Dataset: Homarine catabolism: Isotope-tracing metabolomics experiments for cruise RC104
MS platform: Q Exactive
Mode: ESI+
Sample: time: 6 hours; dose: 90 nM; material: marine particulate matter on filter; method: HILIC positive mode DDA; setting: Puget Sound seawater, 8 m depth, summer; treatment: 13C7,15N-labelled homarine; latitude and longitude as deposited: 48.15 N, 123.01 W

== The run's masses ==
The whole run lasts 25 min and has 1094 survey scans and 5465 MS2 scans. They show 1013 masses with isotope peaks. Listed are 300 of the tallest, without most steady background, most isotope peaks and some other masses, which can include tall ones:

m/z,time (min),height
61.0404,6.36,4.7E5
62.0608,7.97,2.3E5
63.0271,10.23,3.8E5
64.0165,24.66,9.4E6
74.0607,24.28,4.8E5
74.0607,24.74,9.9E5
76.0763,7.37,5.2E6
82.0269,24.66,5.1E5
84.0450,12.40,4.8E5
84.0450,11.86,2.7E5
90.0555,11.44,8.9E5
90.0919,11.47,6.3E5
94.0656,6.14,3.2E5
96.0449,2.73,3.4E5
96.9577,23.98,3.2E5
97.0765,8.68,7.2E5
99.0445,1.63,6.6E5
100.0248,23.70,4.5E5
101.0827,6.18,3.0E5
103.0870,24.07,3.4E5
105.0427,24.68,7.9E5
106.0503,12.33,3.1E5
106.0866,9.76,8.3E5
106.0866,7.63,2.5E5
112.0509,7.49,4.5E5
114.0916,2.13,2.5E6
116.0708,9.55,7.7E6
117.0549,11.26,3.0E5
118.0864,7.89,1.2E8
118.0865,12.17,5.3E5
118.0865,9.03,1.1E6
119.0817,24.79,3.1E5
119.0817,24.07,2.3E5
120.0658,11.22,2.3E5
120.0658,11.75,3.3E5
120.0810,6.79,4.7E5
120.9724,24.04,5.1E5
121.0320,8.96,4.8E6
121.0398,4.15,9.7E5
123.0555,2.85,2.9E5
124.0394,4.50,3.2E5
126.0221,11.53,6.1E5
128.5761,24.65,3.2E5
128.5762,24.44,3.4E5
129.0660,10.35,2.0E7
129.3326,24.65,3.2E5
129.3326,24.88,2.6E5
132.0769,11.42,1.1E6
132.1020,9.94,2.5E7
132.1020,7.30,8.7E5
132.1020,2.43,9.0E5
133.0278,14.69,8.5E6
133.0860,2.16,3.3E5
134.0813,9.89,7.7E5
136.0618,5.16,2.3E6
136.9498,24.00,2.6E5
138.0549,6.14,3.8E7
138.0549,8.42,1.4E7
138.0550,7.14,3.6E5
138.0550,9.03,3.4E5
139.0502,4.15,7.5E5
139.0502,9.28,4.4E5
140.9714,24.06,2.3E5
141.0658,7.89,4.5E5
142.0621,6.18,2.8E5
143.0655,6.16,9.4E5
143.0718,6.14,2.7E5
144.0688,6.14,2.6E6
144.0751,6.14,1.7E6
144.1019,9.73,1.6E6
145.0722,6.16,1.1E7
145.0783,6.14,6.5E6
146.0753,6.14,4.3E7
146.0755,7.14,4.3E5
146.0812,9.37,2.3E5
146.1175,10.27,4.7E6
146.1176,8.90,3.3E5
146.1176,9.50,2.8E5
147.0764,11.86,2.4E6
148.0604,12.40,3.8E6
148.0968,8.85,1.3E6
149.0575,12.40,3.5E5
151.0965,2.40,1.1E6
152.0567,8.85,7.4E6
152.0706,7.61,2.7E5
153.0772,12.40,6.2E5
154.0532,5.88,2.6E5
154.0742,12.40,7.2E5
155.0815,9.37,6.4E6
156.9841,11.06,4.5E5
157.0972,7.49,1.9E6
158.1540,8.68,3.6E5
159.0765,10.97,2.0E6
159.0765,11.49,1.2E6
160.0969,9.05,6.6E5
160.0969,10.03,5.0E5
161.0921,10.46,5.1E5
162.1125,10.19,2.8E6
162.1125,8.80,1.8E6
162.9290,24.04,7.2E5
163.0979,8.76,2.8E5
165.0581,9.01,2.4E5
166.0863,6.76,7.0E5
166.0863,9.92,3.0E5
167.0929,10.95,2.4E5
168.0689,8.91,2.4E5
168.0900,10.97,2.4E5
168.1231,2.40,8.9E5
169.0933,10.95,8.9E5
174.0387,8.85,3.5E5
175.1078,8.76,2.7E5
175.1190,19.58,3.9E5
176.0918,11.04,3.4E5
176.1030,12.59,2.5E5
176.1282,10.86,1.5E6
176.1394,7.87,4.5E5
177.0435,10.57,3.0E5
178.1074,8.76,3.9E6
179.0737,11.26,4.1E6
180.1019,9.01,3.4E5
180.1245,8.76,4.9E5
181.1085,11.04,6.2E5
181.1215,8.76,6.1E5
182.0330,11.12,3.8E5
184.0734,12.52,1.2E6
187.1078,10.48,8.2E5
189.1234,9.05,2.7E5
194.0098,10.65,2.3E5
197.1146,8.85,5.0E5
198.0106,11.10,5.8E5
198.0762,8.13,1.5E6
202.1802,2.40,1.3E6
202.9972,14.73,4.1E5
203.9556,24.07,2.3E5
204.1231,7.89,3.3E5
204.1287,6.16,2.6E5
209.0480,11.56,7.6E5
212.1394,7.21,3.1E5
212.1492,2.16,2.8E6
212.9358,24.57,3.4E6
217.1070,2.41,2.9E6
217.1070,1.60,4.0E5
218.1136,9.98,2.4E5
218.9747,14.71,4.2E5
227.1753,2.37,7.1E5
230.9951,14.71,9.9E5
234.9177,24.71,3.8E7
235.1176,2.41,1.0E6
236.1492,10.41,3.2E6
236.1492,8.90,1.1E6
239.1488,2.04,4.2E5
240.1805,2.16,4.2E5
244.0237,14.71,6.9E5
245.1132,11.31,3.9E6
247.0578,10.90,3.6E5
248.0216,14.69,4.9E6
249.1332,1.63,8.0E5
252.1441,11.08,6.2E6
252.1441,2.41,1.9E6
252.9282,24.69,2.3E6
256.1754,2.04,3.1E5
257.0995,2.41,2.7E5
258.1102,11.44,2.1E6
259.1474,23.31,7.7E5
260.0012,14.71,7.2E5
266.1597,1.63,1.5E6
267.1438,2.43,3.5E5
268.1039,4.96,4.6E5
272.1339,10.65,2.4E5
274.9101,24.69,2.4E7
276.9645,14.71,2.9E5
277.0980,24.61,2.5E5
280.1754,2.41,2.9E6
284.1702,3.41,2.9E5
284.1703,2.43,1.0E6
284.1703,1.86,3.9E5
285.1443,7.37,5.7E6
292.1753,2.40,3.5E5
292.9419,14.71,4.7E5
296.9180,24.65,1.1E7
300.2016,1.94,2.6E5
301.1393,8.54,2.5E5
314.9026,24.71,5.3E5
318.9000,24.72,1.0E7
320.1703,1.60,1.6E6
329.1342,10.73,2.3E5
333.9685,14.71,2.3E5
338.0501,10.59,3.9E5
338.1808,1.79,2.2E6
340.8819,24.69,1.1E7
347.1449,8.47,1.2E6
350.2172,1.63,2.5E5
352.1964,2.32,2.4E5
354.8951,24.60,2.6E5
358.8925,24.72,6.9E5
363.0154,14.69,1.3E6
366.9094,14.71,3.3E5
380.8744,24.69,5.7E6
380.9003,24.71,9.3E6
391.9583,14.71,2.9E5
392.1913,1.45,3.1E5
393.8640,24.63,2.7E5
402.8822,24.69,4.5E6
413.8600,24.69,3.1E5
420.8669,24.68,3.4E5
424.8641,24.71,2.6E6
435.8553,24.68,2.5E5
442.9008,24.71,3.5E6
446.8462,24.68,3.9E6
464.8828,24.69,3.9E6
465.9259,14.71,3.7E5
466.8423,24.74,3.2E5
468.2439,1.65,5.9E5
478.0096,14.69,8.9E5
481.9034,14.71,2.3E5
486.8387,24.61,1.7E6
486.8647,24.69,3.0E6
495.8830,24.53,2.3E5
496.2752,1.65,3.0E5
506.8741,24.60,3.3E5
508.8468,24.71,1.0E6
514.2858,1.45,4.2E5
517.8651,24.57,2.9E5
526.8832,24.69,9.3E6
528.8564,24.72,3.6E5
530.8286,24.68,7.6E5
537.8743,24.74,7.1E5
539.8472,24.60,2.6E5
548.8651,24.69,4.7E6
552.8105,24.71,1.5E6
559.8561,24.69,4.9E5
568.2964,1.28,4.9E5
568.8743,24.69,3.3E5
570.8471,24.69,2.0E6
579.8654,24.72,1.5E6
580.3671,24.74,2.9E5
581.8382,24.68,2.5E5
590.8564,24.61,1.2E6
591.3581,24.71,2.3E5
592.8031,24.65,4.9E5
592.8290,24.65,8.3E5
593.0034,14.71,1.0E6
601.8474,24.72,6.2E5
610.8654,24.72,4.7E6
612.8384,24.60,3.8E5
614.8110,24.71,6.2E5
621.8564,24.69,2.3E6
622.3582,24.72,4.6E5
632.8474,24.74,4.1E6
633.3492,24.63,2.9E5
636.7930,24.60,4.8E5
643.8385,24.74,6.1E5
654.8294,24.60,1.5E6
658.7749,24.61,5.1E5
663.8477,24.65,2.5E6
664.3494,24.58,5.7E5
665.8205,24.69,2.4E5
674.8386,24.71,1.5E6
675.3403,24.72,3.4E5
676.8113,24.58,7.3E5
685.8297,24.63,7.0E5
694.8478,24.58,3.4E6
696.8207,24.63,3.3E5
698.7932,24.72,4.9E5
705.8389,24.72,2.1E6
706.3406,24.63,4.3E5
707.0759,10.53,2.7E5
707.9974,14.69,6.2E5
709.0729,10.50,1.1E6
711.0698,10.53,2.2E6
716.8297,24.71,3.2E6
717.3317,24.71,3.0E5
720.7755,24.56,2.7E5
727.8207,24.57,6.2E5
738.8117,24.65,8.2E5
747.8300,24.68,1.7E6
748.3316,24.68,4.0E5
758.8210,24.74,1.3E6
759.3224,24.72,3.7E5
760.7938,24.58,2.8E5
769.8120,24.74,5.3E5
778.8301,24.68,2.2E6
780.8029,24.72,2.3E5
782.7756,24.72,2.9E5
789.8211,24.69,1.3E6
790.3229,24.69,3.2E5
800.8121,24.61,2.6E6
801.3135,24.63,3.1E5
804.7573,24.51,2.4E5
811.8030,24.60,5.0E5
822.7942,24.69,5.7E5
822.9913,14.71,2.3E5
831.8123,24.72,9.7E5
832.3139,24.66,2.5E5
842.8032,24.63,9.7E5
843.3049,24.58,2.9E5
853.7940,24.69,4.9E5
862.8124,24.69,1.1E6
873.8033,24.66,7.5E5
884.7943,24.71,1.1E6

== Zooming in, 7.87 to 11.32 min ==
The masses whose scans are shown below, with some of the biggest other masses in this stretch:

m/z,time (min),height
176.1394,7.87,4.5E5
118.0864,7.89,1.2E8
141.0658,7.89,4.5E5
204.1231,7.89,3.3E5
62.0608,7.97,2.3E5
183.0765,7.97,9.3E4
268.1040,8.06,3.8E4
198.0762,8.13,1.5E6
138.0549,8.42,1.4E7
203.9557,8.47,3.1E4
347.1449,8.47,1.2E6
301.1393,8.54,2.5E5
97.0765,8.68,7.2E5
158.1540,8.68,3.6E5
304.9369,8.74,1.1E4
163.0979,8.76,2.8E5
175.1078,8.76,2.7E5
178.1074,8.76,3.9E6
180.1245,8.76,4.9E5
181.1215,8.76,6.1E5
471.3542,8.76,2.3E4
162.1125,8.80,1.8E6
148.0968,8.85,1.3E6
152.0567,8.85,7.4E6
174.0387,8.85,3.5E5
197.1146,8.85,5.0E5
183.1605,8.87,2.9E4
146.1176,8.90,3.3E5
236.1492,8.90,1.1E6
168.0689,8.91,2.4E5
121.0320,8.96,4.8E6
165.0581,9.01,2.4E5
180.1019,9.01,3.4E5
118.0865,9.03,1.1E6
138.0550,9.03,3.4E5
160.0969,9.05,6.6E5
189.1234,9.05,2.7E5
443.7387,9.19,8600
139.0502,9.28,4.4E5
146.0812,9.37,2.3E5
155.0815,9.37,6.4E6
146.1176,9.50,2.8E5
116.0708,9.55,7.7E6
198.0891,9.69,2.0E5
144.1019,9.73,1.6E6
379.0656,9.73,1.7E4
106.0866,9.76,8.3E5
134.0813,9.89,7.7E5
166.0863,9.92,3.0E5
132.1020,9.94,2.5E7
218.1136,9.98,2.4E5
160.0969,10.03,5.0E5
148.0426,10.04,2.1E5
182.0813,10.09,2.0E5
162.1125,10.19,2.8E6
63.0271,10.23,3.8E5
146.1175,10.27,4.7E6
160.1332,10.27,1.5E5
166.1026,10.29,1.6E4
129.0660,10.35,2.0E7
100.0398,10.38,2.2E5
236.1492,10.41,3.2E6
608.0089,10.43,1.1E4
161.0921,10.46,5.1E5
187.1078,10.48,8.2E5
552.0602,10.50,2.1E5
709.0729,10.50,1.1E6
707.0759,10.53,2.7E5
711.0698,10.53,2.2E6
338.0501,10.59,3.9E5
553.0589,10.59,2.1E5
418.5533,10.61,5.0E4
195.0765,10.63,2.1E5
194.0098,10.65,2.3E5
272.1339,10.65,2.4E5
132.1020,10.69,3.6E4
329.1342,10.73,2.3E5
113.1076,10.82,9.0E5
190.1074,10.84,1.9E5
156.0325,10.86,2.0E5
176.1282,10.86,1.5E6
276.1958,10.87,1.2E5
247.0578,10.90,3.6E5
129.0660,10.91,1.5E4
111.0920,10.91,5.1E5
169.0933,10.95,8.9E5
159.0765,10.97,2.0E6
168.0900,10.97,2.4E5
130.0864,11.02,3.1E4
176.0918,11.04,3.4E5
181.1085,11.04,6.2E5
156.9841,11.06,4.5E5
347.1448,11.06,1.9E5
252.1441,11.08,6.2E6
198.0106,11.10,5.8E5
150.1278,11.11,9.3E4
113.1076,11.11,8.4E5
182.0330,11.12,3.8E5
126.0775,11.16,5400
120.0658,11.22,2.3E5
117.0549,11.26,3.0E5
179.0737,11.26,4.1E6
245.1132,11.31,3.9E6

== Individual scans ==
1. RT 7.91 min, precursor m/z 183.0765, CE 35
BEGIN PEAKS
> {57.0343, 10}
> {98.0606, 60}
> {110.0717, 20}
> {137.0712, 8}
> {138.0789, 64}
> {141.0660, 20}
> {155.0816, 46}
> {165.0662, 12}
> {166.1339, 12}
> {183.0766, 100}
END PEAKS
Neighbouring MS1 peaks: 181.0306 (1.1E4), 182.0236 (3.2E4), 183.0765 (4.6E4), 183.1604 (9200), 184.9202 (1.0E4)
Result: Ion formula C8H11N2O3+; adduct and structure open.
Assigned peaks:
- 183.0766: precursor
- 165.0662: C8H9N2O2+ (H2O lost)
- 155.0816: C7H11N2O2+ (CO lost)
- 141.0660: C6H9N2O2+ (C2H2O lost)
- 138.0789: C7H10N2O+•
- 137.0712: C7H9N2O+ (CH2O2 lost)
- 98.0606: C5H8NO+ (C3H3NO2 lost)
- 57.0343: C3H5O+ (C5H6N2O2 lost)

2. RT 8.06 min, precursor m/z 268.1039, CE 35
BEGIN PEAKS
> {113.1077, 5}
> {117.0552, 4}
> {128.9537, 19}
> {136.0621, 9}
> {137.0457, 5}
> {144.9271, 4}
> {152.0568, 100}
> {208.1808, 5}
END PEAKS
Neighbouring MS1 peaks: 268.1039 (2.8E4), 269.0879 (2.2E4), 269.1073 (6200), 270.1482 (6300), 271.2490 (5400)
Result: Likely formula C10H13N5O4 ([M+H]+, ion C10H14N5O4+). Class: Purine nucleosides.
Assigned peaks:
- 152.0568: C5H6N5O+ (C5H8O3 lost)
- 137.0457: C5H5N4O+ (C5H9NO3 lost)
- 136.0621: C5H6N5+ (C5H8O4 lost)
- 117.0552: C5H9O3+ (C5H5N5O lost)
Chance of each structure for C10H13N5O4 [M+H]+:
- 2'-Deoxyguanosine, N=c1nc(O)c2ncn(C3CC(O)C(CO)O3)c2[nH]1 20%
- Nc1nc(=O)c2ncn(C3OC(CO)CC3O)c2[nH]1 3%
- none of these 77%

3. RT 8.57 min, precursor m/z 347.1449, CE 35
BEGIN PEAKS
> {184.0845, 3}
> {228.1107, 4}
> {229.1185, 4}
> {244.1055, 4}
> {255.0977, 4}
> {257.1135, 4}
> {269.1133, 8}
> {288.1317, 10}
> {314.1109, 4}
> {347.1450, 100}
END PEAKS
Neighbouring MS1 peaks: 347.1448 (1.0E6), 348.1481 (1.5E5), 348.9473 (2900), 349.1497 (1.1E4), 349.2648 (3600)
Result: Likely formula C14H22N2O8 ([M+H]+, ion C14H23N2O8+). Class: Carboxylic acids and derivatives.
Assigned peaks:
- 347.1450: precursor
- 314.1109: C13H18N2O7+•
- 288.1317: C12H20N2O6+•
- 269.1133: C12H17N2O5+ (C2H6O3 lost)
- 257.1135: C11H17N2O5+ (C3H6O3 lost)
- 255.0977: C11H15N2O5+ (C3H8O3 lost)
- 244.1055: C10H16N2O5+•
- 229.1185: C10H17N2O4+ (C4H6O4 lost)
- 228.1107: C10H16N2O4+•
- 184.0845: C8H12N2O3+•
Chance of each structure for C14H22N2O8 [M+H]+:
- Porphyra-334, COC1=C(NC(C(=O)O)C(C)O)CC(O)(CO)CC1=NCC(=O)O 12%
- none of these 88%

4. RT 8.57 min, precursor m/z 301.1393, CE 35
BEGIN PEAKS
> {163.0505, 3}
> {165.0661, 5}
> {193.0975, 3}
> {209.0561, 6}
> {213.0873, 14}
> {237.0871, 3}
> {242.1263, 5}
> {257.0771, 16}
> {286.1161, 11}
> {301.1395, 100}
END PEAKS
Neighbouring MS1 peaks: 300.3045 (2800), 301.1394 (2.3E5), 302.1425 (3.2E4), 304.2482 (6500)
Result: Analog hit: Palythene | CC=CNC1=C(OC)C(=NCC(=O)O)CC(O)(CO)C1 | [M+H]+ | delta +15.9949 | +O. 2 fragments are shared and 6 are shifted. Formula C13H20N2O6, [M+H]+. The formula is firmer than the structure.
Assigned peaks:
- 301.1395: precursor
- 286.1161: C12H18N2O6+•
- 257.0771: C10H13N2O6+ (C3H8 lost)
- 242.1263: C11H18N2O4+•
- 213.0873: C9H13N2O4+ (C4H8O2 lost)

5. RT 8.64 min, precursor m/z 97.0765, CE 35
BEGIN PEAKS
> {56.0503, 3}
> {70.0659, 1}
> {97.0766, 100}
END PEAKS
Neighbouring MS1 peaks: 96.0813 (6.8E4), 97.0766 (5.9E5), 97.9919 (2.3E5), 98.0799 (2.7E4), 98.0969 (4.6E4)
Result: Ion formula C5H9N2+; adduct and structure open.
Assigned peaks:
- 97.0766: precursor
- 70.0659: C4H8N+ (HCN lost)
- 56.0503: C3H6N+ (C2H3N lost)

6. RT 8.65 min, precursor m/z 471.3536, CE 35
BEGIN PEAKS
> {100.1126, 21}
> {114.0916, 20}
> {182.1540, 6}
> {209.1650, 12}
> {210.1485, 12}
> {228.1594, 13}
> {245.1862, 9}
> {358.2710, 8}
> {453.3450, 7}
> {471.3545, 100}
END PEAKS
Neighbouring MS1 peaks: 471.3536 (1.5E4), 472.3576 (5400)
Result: Likely formula C24H46N4O5 ([M+H]+, ion C24H47N4O5+).
Assigned peaks:
- 471.3545: precursor
- 453.3450: C24H45N4O4+ (H2O lost)
- 358.2710: C18H36N3O4+ (C6H11NO lost)
- 245.1862: C12H25N2O3+
- 228.1594: C12H22NO3+
- 210.1485: C10H18N4O+•
- 209.1650: C12H21N2O+
- 182.1540: C11H20NO+
- 114.0916: C6H12NO+
- 100.1126: C6H14N+

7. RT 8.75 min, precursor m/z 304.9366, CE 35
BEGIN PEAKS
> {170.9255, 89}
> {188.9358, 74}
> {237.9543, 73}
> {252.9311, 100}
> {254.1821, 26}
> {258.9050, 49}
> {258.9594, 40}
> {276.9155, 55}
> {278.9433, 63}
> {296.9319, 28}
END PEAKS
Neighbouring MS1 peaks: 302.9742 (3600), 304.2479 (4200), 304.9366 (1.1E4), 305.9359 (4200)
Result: Reads as inorganic or metal-containing ion.

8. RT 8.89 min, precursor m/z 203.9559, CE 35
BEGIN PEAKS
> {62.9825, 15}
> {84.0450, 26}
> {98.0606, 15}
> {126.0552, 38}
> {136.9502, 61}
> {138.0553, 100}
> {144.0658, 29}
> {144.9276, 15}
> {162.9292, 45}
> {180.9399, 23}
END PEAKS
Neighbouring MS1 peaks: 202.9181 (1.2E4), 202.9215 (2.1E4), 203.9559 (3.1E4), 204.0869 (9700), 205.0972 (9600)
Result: Unassigned.

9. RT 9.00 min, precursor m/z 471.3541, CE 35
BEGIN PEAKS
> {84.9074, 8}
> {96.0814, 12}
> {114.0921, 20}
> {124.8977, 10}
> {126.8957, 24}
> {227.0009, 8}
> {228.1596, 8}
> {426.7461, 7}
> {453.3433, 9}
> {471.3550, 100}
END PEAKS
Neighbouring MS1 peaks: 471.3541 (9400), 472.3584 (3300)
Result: Ion formula C24H47N4O5+; adduct and structure open. This scan alone may not settle the call.

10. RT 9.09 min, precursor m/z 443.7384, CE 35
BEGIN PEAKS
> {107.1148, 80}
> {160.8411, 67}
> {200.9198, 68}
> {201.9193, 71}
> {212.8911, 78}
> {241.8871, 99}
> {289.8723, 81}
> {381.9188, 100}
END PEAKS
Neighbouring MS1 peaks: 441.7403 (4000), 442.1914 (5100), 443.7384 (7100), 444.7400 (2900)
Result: Reads as inorganic or metal-containing ion.

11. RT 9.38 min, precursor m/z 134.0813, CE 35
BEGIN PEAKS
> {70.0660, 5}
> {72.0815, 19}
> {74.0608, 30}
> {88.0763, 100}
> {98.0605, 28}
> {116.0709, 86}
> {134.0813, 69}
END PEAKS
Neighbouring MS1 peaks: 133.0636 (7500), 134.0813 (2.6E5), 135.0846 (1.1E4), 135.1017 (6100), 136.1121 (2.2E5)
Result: Likely formula C5H11NO3 ([M+H]+, ion C5H12NO3+). Class: Carboxylic acids and derivatives.
Assigned peaks:
- 134.0813: precursor
- 116.0709: C5H10NO2+ (H2O lost)
- 98.0605: C5H8NO+ (2 H2O lost)
- 88.0763: C4H10NO+ (CH2O2 lost)
- 74.0608: C3H8NO+ (C2H4O2 lost)
- 72.0815: C4H10N+ (CH2O3 lost)
- 70.0660: C4H8N+ (CH2O2 + H2O lost)
Chance of each structure for C5H11NO3 [M+H]+:
- 2-Amino-4-hydroxy-3-methylbutanoic acid, CC(CO)C(N)C(=O)O 6%
- CC(C)(O)C(N)C(=O)O 6%
- CCC(O)C(N)C(=O)O 4%
- none of these 84%

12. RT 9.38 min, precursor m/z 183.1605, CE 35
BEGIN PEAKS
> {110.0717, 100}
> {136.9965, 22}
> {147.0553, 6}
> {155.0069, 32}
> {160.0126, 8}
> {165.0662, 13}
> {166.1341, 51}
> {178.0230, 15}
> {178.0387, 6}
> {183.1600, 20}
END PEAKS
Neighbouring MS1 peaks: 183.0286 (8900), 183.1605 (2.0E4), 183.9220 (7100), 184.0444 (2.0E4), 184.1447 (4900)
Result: Ion formula C9H19N4+; adduct and structure open.
Assigned peaks:
- 183.1600: precursor
- 166.1341: C9H16N3+ (NH3 lost)
- 110.0717: C5H8N3+ (C4H11N lost)

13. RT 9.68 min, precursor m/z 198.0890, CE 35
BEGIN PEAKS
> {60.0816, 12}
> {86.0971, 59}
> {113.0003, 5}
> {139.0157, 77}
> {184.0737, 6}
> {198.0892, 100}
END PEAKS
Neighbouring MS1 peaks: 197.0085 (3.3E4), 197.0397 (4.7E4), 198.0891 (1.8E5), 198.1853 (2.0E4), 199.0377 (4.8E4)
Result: Ion formula C6H17NO4P+; adduct and structure open.
Assigned peaks:
- 198.0892: precursor
- 184.0737: C5H15NO4P+ (CH2 lost)
- 139.0157: C3H8O4P+ (C3H9N lost)
- 113.0003: CH6O4P+ (C5H11N lost)
- 86.0971: C5H12N+ (CH5O4P lost)
- 60.0816: C3H10N+ (C3H7O4P lost)

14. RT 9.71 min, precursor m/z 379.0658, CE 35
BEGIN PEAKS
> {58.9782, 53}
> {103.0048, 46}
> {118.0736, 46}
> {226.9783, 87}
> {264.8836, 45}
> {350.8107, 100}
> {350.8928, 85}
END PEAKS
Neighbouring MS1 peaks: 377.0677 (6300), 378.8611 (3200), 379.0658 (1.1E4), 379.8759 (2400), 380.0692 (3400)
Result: Reads as inorganic or metal-containing ion.

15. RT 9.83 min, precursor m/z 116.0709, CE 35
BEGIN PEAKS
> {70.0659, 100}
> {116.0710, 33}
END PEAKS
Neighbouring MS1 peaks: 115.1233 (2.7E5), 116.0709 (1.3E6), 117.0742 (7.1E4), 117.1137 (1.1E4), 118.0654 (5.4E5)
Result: Ion formula C5H10NO2+; adduct and structure open.
Assigned peaks:
- 116.0710: precursor
- 70.0659: C4H8N+ (CH2O2 lost)
Chance of each structure for C5H9NO2 [M+H]+:
- Proline, O=C(O)C1CCCN1 36%
- none of these 64%

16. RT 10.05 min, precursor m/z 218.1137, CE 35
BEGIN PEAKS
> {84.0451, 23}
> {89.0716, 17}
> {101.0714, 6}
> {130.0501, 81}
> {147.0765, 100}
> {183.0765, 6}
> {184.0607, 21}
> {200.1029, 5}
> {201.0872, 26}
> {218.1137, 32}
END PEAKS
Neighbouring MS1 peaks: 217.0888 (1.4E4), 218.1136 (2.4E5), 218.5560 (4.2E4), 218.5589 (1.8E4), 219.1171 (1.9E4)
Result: Level 2: Alanyl-l-glutamine | C8H15N3O4 | [M+H]+ | CC(N)C(=O)NC(CCC(N)=O)C(=O)O. (Carboxylic acids and derivatives).
Assigned peaks:
- 218.1137: precursor
- 201.0872: C8H13N2O4+ (NH3 lost)
- 183.0765: C8H11N2O3+ (H2O + NH3 lost)
- 147.0765: C5H11N2O3+ (C3H5NO lost)
- 130.0501: C5H8NO3+ (*C(CCC(N)=O)C(=O)O)
- 101.0714: C4H9N2O+ (C4H7NO3 lost)
- 89.0716: C3H9N2O+ (C5H7NO3 lost)
- 84.0451: C4H6NO+ (C4H10N2O3 lost)

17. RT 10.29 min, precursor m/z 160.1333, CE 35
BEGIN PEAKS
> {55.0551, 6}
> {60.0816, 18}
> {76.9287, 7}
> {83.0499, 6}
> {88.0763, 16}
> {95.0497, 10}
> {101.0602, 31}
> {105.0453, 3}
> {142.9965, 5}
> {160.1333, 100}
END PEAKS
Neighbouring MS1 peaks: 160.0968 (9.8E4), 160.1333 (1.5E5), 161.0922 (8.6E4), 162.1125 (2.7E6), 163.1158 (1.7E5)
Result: Ion formula C8H18NO2+; adduct and structure open.
Assigned peaks:
- 160.1333: precursor
- 101.0602: C5H9O2+ (C3H9N lost)
- 88.0763: C4H10NO+ (C4H8O lost)
- 83.0499: C5H7O+
- 60.0816: C3H10N+ (C5H8O2 lost)
- 55.0551: C4H7+ (C4H11NO2 lost)

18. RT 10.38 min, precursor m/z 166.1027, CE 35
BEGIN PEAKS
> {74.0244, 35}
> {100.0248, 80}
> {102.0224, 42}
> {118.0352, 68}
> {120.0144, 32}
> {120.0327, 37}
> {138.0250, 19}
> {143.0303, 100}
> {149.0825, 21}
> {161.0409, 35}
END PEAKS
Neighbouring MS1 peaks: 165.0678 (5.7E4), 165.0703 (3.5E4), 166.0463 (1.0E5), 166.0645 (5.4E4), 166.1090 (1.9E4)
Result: No confident match or formula.

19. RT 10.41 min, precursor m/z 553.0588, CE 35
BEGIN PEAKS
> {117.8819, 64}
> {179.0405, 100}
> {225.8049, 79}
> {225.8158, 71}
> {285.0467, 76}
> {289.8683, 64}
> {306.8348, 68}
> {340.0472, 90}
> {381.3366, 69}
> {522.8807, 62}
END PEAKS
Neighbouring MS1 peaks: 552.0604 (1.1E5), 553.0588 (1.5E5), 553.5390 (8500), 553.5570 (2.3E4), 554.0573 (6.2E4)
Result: Reads as inorganic or metal-containing ion.

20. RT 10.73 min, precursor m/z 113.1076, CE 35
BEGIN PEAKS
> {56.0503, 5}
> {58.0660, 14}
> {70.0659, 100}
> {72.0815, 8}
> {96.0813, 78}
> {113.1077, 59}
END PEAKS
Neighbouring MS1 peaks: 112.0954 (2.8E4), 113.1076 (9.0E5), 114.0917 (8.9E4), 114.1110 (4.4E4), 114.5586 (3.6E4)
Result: Likely formula C6H12N2 ([M+H]+, ion C6H13N2+).
Assigned peaks:
- 113.1077: precursor
- 96.0813: C6H10N+ (NH3 lost)
- 72.0815: C4H10N+ (C2H3N lost)
- 70.0659: C4H8N+ (C2H5N lost)
- 58.0660: C3H8N+ (C3H5N lost)
- 56.0503: C3H6N+ (C3H7N lost)

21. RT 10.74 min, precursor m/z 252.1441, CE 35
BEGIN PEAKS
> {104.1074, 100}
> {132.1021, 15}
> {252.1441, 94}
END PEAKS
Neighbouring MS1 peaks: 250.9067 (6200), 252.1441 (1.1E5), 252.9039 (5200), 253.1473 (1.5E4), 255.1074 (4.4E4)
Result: Tentative composition C10H22NO6+.
Assigned peaks:
- 252.1441: precursor
- 132.1021: C6H14NO2+ (C4H8O4 lost)
- 104.1074: C5H14NO+ (C5H8O5 lost)

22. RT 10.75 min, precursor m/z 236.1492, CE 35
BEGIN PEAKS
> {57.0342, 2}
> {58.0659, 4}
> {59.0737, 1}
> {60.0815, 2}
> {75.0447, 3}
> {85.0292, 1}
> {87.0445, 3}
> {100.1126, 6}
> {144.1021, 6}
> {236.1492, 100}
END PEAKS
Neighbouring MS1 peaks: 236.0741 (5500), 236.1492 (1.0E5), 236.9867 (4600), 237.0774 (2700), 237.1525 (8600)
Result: Ion formula C10H22NO5+; adduct and structure open.
Assigned peaks:
- 236.1492: precursor
- 144.1021: C7H14NO2+ (C3H8O3 lost)
- 100.1126: C6H14N+ (C4H8O5 lost)
- 87.0445: C4H7O2+ (C6H15NO3 lost)
- 85.0292: C4H5O2+
- 75.0447: C3H7O2+ (C7H15NO3 lost)
- 60.0815: C3H10N+ (C7H12O5 lost)
- 58.0659: C3H8N+ (C7H14O5 lost)
- 57.0342: C3H5O+ (C7H17NO4 lost)

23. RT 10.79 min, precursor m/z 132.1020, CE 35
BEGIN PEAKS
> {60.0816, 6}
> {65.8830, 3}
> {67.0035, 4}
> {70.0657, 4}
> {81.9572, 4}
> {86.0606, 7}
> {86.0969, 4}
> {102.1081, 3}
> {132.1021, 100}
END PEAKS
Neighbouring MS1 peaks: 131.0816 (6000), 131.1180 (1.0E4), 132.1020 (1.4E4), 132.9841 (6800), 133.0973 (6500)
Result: Ion formula C6H14NO2+; adduct and structure open.
Assigned peaks:
- 132.1021: precursor
- 86.0969: C5H12N+ (CH2O2 lost)
- 86.0606: C4H8NO+ (C2H6O lost)
- 70.0657: C4H8N+ (C2H6O2 lost)
- 60.0816: C3H10N+ (C3H4O2 lost)

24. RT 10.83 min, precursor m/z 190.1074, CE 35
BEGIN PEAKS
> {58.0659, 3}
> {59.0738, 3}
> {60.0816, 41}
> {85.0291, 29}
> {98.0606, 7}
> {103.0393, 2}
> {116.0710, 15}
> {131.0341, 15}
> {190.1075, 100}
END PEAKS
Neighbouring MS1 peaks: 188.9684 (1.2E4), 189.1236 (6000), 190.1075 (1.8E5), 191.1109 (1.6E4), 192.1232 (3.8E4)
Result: Ion formula C8H16NO4+; adduct and structure open.
Assigned peaks:
- 190.1075: precursor
- 131.0341: C5H7O4+ (C3H9N lost)
- 116.0710: C5H10NO2+ (C3H6O2 lost)
- 103.0393: C4H7O3+ (C4H9NO lost)
- 98.0606: C5H8NO+ (C3H8O3 lost)
- 85.0291: C4H5O2+ (C4H11NO2 lost)
- 60.0816: C3H10N+ (C5H6O4 lost)
- 58.0659: C3H8N+ (C5H8O4 lost)

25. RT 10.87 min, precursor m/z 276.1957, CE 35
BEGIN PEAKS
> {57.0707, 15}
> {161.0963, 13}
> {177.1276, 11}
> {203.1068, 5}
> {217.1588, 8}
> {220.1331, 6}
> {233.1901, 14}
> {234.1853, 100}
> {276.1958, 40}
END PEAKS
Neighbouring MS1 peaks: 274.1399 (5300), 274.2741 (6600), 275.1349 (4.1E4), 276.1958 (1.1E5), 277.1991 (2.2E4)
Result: Ion formula C17H26NO2+; adduct and structure open.
Assigned peaks:
- 276.1958: precursor
- 234.1853: C15H24NO+ (C2H2O lost)
- 233.1901: C16H25O+ (HNCO lost)
- 220.1331: C13H18NO2+ (C4H8 lost)
- 217.1588: C15H21O+ (C2H5NO lost)
- 203.1068: C13H15O2+ (C4H11N lost)
- 177.1276: C12H17O+ (C5H9NO lost)
- 161.0963: C11H13O+ (C6H13NO lost)
- 57.0707: C4H9+
Chance of each structure for C17H25NO2 [M+H]+:
- CC(C)(C)c1cc(C2CC(=O)N2)cc(C(C)(C)C)c1O (in silico) 10%
- 3-(3,5-ditert-butyl-2-hydroxyphenyl)prop-2-enamide, CC(C)(C)c1cc(C=CC(N)=O)c(O)c(C(C)(C)C)c1 3%
- none of these 87%

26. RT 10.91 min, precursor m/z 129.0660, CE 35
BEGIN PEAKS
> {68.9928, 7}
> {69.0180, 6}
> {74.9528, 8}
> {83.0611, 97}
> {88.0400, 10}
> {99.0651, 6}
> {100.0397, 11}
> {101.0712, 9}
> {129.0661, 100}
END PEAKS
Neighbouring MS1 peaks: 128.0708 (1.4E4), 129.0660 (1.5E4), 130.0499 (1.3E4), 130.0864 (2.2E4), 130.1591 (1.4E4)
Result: Likely formula C5H8N2O2 ([M+H]+, ion C5H9N2O2+).
Assigned peaks:
- 129.0661: precursor
- 101.0712: C4H9N2O+ (CO lost)
- 100.0397: C4H6NO2+ (CH3N lost)
- 88.0400: C3H6NO2+ (C2H3N lost)
- 83.0611: C4H7N2+ (CH2O2 lost)
Chance of each structure for C5H8N2O2 [M+H]+:
- 1,2,5,6-tetrahydropyrimidine-6-carboxylic acid, O=C(O)C1CC=NCN1 10%
- 1,2,3,6-tetrahydropyrazine-2-carboxylic acid, O=C(O)C1CN=CCN1 8%
- none of these 82%

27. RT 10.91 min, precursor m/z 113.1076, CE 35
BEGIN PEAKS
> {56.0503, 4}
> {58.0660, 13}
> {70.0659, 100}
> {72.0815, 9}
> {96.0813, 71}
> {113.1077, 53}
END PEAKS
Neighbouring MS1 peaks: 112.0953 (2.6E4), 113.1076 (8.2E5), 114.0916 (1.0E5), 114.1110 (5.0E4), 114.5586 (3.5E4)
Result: Likely formula C6H12N2 ([M+H]+, ion C6H13N2+).
Assigned peaks:
- 113.1077: precursor
- 96.0813: C6H10N+ (NH3 lost)
- 72.0815: C4H10N+ (C2H3N lost)
- 70.0659: C4H8N+ (C2H5N lost)
- 58.0660: C3H8N+ (C3H5N lost)
- 56.0503: C3H6N+ (C3H7N lost)

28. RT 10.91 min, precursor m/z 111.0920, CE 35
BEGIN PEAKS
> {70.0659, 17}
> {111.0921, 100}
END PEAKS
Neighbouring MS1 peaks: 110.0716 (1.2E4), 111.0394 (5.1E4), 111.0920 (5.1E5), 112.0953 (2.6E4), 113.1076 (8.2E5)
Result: Ion formula C6H11N2+; adduct and structure open.
Assigned peaks:
- 111.0921: precursor
- 70.0659: C4H8N+ (C2H3N lost)

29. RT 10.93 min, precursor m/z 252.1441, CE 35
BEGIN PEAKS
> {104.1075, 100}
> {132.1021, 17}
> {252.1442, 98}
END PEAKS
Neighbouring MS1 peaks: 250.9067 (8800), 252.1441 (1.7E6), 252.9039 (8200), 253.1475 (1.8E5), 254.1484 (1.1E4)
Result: Tentative composition C10H22NO6+.
Assigned peaks:
- 252.1442: precursor
- 132.1021: C6H14NO2+ (C4H8O4 lost)
- 104.1075: C5H14NO+ (C5H8O5 lost)

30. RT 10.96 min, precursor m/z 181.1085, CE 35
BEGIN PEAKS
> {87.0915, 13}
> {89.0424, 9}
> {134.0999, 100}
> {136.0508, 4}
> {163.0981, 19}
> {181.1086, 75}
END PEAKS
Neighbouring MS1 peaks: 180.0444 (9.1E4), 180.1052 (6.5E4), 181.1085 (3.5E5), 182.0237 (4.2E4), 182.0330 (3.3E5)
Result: Neutral losses: H2O to 163.0981. By mass alone: 163.0981 C8H11N4+, 87.0915 C4H11N2+.

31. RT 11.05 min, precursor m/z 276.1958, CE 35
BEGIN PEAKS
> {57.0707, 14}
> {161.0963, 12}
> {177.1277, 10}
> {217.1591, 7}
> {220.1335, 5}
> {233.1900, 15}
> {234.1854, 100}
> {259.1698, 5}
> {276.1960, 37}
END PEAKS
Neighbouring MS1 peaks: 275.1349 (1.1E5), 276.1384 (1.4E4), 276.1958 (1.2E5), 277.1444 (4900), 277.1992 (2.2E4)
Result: Ion formula C17H26NO2+; adduct and structure open.
Assigned peaks:
- 276.1960: precursor
- 259.1698: C17H23O2+ (NH3 lost)
- 234.1854: C15H24NO+ (C2H2O lost)
- 233.1900: C16H25O+ (HNCO lost)
- 220.1335: C13H18NO2+ (C4H8 lost)
- 217.1591: C15H21O+ (C2H5NO lost)
- 177.1277: C12H17O+ (C5H9NO lost)
- 161.0963: C11H13O+ (C6H13NO lost)
- 57.0707: C4H9+
Chance of each structure for C17H25NO2 [M+H]+:
- CC(C)(C)c1cc(C2CC(=O)N2)cc(C(C)(C)C)c1O (in silico) 10%
- 3-(3,5-ditert-butyl-2-hydroxyphenyl)prop-2-enamide, CC(C)(C)c1cc(C=CC(N)=O)c(O)c(C(C)(C)C)c1 3%
- none of these 87%

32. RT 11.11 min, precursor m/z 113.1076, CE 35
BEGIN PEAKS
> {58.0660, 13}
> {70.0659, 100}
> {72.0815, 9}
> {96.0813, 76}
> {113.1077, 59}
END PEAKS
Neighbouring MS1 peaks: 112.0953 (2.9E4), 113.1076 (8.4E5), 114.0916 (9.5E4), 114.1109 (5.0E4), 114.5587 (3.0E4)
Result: Likely formula C6H12N2 ([M+H]+, ion C6H13N2+).
Assigned peaks:
- 113.1077: precursor
- 96.0813: C6H10N+ (NH3 lost)
- 72.0815: C4H10N+ (C2H3N lost)
- 70.0659: C4H8N+ (C2H5N lost)
- 58.0660: C3H8N+ (C3H5N lost)

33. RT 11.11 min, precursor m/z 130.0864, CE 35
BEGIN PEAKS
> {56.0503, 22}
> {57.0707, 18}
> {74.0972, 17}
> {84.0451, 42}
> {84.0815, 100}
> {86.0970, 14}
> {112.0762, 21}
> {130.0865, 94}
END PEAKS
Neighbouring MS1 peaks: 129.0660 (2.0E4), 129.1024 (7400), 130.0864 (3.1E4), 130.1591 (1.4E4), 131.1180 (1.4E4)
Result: Ion formula C6H12NO2+; adduct and structure open. Class: Carboxylic acids and derivatives.
Assigned peaks:
- 130.0865: precursor
- 112.0762: C6H10NO+ (H2O lost)
- 86.0970: C5H12N+ (CO2 lost)
- 84.0815: C5H10N+ (CH2O2 lost)
- 84.0451: C4H6NO+ (C2H6O lost)
- 74.0972: C4H12N+ (C2O2 lost)
- 57.0707: C4H9+ (C2H3NO2 lost)
- 56.0503: C3H6N+ (C3H6O2 lost)

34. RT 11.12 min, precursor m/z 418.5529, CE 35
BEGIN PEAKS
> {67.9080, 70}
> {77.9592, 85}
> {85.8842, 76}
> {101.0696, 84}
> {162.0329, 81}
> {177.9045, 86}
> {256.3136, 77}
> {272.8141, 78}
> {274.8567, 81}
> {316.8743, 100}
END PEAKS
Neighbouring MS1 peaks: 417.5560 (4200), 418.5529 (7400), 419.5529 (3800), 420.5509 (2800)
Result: Reads as inorganic or metal-containing ion.

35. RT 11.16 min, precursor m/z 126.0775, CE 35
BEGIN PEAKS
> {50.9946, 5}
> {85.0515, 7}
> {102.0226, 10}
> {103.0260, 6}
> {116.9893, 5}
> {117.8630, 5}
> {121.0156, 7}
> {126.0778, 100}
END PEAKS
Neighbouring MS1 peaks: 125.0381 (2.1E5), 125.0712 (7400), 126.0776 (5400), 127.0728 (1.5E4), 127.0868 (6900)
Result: Tentative composition C4H8N5+. This spectrum alone may not be enough to confirm it. The spectrum may be mixed.

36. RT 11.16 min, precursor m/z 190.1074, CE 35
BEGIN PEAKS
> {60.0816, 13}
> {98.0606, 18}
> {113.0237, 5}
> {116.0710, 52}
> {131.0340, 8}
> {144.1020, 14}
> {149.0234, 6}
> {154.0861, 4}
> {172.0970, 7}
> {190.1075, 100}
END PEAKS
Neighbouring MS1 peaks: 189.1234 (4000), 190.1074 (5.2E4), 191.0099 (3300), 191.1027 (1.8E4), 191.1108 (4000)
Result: Ion formula C8H16NO4+; adduct and structure open.
Assigned peaks:
- 190.1075: precursor
- 172.0970: C8H14NO3+ (H2O lost)
- 154.0861: C8H12NO2+ (2 H2O lost)
- 144.1020: C7H14NO2+ (CH2O2 lost)
- 131.0340: C5H7O4+ (C3H9N lost)
- 116.0710: C5H10NO2+ (C3H6O2 lost)
- 113.0237: C5H5O3+
- 98.0606: C5H8NO+ (C3H8O3 lost)
- 60.0816: C3H10N+ (C5H6O4 lost)

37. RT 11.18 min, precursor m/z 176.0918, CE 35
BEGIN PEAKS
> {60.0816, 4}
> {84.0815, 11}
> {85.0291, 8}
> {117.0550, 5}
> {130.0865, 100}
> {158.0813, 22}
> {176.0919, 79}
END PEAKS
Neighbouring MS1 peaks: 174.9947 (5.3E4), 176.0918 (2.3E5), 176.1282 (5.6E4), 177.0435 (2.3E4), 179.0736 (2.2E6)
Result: Likely formula C7H13NO4 ([M+H]+, ion C7H14NO4+).
Assigned peaks:
- 176.0919: precursor
- 158.0813: C7H12NO3+ (H2O lost)
- 130.0865: C6H12NO2+ (CH2O2 lost)
- 117.0550: C5H9O3+ (C2H5NO lost)
- 85.0291: C4H5O2+ (C3H9NO2 lost)
- 84.0815: C5H10N+ (C2H4O4 lost)
- 60.0816: C3H10N+ (C4H4O4 lost)
Chance of each structure for C7H13NO4 [M+H]+:
- 2-(dimethylamino)pentanedioic acid, CN(C)C(CCC(=O)O)C(=O)O 19%
- 2-(ethylamino)pentanedioic acid, CCNC(CCC(=O)O)C(=O)O 3%
- none of these 78%

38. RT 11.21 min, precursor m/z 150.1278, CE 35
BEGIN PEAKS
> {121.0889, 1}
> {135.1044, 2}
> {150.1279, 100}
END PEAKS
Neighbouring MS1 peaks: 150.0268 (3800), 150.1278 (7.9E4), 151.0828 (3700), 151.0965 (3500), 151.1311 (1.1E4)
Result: Ion formula C10H16N+; adduct and structure open.
Assigned peaks:
- 150.1279: precursor
- 135.1044: C9H13N+•
- 121.0889: C8H11N+•

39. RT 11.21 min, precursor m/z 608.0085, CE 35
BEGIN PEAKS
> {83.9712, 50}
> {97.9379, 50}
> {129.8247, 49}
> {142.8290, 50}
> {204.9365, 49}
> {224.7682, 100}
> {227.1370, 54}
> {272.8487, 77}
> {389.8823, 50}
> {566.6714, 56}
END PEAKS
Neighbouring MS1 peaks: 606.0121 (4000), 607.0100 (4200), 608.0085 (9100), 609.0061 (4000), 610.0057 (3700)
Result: Reads as inorganic or metal-containing ion.

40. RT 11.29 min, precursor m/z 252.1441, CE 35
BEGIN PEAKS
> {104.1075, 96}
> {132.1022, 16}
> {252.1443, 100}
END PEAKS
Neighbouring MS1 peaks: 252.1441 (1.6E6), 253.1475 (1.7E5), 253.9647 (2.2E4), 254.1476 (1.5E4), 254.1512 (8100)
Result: Tentative composition C10H22NO6+.
Assigned peaks:
- 252.1443: precursor
- 132.1022: C6H14NO2+ (C4H8O4 lost)
- 104.1075: C5H14NO+ (C5H8O5 lost)

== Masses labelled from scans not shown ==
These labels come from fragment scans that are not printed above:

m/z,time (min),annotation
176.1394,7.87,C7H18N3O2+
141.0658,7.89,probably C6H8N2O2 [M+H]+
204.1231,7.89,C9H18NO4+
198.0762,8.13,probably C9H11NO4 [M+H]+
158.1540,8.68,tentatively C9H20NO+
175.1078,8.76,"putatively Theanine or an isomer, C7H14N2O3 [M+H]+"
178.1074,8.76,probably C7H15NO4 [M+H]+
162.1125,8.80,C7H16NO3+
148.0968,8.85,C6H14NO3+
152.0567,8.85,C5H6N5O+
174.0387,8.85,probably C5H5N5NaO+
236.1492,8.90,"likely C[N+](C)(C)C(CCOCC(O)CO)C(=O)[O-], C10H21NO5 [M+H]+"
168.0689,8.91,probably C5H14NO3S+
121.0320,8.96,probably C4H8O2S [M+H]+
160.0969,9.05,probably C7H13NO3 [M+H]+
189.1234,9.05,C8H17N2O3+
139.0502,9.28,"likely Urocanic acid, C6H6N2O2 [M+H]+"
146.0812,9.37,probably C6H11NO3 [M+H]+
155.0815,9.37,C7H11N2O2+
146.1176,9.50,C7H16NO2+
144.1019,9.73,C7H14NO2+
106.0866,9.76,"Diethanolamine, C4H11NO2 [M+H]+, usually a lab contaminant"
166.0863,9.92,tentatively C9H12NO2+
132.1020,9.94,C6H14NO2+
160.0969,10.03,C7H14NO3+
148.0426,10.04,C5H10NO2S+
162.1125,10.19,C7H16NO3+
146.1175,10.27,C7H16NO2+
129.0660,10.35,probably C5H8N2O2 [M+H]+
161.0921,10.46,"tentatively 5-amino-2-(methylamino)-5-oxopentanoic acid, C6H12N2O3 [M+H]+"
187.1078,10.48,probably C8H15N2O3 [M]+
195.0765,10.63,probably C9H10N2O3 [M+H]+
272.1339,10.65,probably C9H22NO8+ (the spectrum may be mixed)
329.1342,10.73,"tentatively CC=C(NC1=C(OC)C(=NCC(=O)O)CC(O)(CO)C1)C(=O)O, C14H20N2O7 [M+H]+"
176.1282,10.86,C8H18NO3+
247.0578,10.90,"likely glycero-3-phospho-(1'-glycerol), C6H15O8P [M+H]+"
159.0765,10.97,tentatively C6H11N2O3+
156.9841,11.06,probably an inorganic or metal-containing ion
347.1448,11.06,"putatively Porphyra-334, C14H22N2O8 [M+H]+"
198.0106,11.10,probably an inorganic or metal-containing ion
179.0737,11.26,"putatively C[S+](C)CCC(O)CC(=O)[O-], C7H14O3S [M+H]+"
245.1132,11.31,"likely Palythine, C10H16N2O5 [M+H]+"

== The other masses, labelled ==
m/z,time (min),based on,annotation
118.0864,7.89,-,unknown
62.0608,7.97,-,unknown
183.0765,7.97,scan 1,C8H11N2O3+
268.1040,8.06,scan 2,probably C10H13N5O4 [M+H]+
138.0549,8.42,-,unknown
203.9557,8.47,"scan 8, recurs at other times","unknown (perhaps background, or a peak's tail)"
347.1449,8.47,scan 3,probably C14H22N2O8 [M+H]+
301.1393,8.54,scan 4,probably C13H20N2O6 [M+H]+
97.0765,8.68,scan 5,C5H9N2+
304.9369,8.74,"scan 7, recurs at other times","probably an inorganic or metal-containing ion (perhaps background, or a peak's tail)"
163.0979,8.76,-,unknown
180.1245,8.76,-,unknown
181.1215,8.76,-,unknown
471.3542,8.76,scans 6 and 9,probably C24H46N4O5 [M+H]+
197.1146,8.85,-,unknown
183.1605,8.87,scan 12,C9H19N4+
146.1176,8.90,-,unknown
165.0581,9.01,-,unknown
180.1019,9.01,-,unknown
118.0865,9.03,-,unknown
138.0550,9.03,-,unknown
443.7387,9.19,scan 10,probably an inorganic or metal-containing ion
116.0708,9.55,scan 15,C5H10NO2+
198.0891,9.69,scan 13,C6H17NO4P+
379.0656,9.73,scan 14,probably an inorganic or metal-containing ion
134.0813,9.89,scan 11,probably C5H11NO3 [M+H]+
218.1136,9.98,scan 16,"putatively Alanyl-l-glutamine, C8H15N3O4 [M+H]+"
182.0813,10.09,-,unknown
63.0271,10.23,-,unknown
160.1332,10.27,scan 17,C8H18NO2+
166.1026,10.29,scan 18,unknown
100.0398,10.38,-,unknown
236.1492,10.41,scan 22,C10H22NO5+
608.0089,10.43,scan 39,probably an inorganic or metal-containing ion
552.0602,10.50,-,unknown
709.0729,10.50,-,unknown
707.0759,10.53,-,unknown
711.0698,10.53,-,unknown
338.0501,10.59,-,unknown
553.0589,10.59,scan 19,probably an inorganic or metal-containing ion
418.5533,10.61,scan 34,probably an inorganic or metal-containing ion
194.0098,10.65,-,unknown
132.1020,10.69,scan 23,C6H14NO2+
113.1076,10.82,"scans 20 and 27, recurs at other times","probably C6H12N2 [M+H]+ (perhaps background, or a peak's tail)"
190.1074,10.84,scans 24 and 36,C8H16NO4+
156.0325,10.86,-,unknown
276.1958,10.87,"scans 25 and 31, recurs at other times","C17H26NO2+ (perhaps background, or a peak's tail)"
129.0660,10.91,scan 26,probably C5H8N2O2 [M+H]+
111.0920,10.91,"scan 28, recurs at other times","C6H11N2+ (perhaps background, or a peak's tail)"
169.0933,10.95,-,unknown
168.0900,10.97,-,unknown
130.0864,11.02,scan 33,C6H12NO2+
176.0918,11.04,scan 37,probably C7H13NO4 [M+H]+
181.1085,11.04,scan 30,unknown
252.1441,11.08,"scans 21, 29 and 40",tentatively C10H22NO6+
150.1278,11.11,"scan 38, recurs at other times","C10H16N+ (perhaps background, or a peak's tail)"
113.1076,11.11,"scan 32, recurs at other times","probably C6H12N2 [M+H]+ (perhaps background, or a peak's tail)"
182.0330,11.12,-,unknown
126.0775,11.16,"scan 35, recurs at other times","tentatively C4H8N5+ (the spectrum may be mixed) (perhaps background, or a peak's tail)"
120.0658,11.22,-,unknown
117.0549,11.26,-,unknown